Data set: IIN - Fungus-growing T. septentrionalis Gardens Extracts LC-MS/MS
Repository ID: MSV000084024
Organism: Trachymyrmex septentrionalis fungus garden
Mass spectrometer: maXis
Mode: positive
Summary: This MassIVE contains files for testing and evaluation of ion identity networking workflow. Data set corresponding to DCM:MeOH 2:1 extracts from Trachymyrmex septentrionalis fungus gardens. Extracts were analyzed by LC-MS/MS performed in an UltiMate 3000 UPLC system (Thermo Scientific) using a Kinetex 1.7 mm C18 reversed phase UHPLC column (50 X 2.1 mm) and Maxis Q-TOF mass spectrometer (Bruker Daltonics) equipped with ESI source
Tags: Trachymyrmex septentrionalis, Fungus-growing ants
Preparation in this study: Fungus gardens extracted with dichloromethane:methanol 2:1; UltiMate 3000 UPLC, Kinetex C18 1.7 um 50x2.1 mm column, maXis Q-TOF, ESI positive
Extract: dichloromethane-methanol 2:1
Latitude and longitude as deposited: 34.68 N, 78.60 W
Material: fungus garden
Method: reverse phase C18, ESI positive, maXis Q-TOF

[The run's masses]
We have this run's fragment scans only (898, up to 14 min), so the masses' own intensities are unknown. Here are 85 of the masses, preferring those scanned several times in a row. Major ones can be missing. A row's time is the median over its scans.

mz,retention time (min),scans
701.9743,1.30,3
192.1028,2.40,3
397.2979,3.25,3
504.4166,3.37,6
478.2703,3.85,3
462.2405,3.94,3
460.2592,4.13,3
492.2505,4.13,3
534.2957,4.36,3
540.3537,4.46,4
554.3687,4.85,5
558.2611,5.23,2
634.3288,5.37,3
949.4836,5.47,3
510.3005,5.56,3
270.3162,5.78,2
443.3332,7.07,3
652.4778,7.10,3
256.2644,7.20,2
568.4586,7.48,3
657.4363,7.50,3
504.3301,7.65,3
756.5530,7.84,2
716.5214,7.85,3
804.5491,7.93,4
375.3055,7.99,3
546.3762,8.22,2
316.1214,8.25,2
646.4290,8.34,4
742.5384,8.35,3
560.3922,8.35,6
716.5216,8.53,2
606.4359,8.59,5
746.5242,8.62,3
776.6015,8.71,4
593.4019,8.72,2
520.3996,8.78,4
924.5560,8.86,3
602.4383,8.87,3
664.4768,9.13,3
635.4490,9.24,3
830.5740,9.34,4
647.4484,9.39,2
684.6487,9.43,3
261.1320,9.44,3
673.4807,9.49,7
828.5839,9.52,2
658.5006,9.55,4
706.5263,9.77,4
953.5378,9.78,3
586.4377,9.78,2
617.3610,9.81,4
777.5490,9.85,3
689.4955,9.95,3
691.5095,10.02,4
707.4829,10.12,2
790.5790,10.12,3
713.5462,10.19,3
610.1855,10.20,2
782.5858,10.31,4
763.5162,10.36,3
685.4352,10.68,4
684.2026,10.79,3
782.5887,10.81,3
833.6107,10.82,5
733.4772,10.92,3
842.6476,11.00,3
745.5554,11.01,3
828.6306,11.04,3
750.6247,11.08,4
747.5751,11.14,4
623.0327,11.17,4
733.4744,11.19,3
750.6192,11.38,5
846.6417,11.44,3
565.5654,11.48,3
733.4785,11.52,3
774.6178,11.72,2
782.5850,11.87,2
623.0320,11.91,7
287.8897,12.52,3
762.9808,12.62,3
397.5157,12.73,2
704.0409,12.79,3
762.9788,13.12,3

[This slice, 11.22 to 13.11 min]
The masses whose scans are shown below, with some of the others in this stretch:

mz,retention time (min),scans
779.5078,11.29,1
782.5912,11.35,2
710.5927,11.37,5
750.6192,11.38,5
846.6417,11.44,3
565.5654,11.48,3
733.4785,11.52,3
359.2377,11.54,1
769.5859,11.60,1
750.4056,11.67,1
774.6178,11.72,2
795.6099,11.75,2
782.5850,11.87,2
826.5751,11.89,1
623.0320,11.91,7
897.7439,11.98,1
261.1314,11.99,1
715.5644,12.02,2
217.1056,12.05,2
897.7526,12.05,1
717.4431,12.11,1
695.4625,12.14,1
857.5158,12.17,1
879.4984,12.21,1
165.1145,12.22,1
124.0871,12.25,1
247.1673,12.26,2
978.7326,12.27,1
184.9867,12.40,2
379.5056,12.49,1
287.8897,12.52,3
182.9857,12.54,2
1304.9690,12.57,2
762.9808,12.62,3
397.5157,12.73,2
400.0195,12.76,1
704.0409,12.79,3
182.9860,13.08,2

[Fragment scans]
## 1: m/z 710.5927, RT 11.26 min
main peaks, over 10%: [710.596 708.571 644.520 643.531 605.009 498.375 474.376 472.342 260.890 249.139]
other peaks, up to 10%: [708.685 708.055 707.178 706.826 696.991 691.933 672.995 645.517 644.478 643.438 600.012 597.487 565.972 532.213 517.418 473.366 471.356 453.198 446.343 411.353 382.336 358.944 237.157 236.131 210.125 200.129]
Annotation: Peaks explained: 644.520 C40H70NO5+, 643.531 C41H71O5+, 498.375 C28H52NO6+, 474.376 C26H52NO6+. Best ion formula, uncertain: C42H80NO7+.

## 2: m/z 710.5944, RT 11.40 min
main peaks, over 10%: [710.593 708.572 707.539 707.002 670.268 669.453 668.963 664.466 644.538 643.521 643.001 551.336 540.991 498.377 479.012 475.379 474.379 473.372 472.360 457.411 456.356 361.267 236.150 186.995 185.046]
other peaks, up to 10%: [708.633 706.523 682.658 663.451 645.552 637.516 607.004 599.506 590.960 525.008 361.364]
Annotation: Peaks explained: 498.377 C28H52NO6+, 474.379 C26H52NO6+, 472.360 C26H50NO6+, 236.150 C10H22NO5+. Best ion formula, uncertain: C42H80NO7+.

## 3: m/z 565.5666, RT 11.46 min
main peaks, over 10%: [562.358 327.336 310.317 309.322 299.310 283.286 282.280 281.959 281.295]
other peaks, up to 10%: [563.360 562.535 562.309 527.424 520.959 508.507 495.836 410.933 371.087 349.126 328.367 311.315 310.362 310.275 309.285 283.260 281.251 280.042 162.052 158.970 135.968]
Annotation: Assigned product ions: 508.507 C33H66NO2+, 327.336 C20H43N2O+, 282.280 C18H36NO+, 281.295 C18H37N2+. Best ion formula, uncertain: C36H73N2O2+. Much of the strong signal is not assigned to this ion.

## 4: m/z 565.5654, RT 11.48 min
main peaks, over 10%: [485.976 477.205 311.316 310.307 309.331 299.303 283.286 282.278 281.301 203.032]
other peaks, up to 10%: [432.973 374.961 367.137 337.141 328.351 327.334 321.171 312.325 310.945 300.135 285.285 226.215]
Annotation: [M+H]+ of C36H72N2O2; a weak lead is N-[2-(hexadecanoylamino)ethyl]octadecanamide, CCCCCCCCCCCCCCCCCC(=O)NCCNC(=O)CCCCCCCCCCCCCCC or something close to it. A better scan would help confirm this.

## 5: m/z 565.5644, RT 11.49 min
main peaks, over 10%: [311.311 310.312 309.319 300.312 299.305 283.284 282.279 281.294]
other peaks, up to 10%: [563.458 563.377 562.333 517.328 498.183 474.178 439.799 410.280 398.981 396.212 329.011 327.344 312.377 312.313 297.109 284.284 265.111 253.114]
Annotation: [M+H]+ of C36H72N2O2; a weak lead is N-[2-(hexadecanoylamino)ethyl]octadecanamide, CCCCCCCCCCCCCCCCCC(=O)NCCNC(=O)CCCCCCCCCCCCCCC or something close to it. A better scan would help confirm this.

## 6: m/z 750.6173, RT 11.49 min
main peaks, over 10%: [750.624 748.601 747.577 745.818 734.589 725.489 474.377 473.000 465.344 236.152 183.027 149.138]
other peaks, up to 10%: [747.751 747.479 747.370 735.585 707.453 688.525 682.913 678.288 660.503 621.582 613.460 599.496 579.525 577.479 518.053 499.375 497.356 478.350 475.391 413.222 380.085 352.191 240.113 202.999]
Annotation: Best ion formula, uncertain: C45H84NO7+. A better scan would help confirm this.

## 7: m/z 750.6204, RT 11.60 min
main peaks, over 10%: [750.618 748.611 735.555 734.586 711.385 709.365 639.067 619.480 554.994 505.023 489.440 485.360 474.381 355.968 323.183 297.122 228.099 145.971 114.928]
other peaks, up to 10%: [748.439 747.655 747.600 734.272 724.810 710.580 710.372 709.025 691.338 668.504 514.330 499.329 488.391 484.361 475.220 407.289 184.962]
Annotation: Best ion formula, uncertain: C45H84NO7+. A better scan would help confirm this.

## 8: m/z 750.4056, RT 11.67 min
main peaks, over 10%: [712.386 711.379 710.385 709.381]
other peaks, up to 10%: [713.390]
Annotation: Formula candidates: C39H60NO13+ 0.21. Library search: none.

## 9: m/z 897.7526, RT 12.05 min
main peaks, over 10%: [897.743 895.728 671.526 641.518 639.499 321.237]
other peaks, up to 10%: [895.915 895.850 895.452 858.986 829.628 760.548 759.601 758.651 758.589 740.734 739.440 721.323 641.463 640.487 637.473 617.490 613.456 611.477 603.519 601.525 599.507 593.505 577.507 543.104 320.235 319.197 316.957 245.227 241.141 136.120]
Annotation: Best ion formula, uncertain: C55H102NaO7+. The call may need more than this one scan.

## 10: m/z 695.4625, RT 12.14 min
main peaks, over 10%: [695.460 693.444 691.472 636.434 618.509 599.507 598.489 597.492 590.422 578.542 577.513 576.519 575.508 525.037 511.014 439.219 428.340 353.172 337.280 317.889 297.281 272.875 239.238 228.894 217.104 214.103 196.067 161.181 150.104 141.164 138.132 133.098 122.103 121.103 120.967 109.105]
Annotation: Best ion formula, uncertain: C37H69NaO8P+. Much of the strong signal is not assigned to this ion.

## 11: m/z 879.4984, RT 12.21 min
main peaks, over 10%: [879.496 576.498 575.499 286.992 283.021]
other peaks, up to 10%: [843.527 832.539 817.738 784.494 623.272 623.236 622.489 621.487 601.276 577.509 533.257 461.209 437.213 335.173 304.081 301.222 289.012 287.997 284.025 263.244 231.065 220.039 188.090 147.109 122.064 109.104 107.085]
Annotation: A weak lead: PI 36:5, C45H77O13P, [M+Na]+.

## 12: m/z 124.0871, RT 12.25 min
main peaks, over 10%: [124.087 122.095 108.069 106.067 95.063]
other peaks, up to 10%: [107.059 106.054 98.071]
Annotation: Ion C6H10N3+, likely [M+H]+ of C6H9N3; structure open.

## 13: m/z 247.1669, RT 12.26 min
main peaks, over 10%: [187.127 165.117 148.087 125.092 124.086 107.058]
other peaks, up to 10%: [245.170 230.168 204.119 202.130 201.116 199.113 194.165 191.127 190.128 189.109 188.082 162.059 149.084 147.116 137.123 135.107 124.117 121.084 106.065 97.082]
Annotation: Comes out with scan 12, and together they fit one molecule, C6H9N3, as [M+H]+ there and [2M+H]+ here. That would make the ion C12H19N6+.

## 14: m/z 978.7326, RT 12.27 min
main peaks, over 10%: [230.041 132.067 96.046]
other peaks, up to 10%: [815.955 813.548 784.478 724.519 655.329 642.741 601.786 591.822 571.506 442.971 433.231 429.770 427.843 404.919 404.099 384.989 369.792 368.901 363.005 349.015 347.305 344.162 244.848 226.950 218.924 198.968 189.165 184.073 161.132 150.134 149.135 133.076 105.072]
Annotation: Small ions: 161.132 C12H17+, 133.076 C8H9N2+. No confident formula. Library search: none.

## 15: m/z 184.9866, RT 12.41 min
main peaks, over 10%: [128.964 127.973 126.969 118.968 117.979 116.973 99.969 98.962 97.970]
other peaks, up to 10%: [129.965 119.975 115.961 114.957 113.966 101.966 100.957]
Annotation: Likely inorganic or metal-containing ion.

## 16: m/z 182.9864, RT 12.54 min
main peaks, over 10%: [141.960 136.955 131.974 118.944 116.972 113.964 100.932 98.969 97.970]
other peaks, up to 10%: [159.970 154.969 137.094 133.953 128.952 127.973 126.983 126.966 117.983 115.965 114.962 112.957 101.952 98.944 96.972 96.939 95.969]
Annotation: Likely inorganic or metal-containing ion.

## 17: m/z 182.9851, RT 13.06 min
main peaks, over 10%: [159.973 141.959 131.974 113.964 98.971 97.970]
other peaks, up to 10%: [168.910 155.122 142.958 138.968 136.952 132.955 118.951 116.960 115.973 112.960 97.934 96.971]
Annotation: Likely inorganic or metal-containing ion.

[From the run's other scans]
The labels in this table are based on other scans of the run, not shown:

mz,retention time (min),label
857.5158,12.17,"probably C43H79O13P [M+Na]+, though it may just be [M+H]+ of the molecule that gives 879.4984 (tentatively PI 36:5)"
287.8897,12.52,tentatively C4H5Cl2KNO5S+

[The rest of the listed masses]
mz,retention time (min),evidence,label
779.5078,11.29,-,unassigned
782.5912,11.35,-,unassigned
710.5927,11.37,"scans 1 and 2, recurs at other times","tentatively C42H80NO7+ (perhaps background, or a peak's tail)"
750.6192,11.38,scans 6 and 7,tentatively C45H84NO7+
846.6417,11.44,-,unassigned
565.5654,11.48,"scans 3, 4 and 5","tentatively N-[2-(hexadecanoylamino)ethyl]octadecanamide or an isomer, C36H72N2O2 [M+H]+, usually a lab contaminant"
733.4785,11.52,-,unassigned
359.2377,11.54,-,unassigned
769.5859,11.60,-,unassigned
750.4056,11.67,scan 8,unassigned
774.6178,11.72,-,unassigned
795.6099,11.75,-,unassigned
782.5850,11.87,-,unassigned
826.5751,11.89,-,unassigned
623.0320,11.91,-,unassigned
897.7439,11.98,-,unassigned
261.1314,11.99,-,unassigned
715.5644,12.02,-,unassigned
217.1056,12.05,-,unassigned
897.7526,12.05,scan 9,tentatively C55H102NaO7+
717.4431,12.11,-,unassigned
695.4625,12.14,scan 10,tentatively C37H69NaO8P+ (the spectrum may be mixed)
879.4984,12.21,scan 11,"tentatively PI 36:5, C45H77O13P [M+Na]+"
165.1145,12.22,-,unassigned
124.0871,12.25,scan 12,probably C6H9N3 [M+H]+
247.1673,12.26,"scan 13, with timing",probably [2M+H]+ of the molecule that gives 124.0871 (C6H9N3)
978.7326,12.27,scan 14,unassigned
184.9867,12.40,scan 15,probably an inorganic or metal-containing ion
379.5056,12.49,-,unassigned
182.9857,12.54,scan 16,probably an inorganic or metal-containing ion
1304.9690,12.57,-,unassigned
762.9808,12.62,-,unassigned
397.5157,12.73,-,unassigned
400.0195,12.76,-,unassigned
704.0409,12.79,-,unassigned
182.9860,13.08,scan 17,probably an inorganic or metal-containing ion

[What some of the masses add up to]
- At 12.25 min, 2 masses probably come from one molecule, C6H9N3: 124.0871 [M+H]+ and 247.1673 [2M+H]+.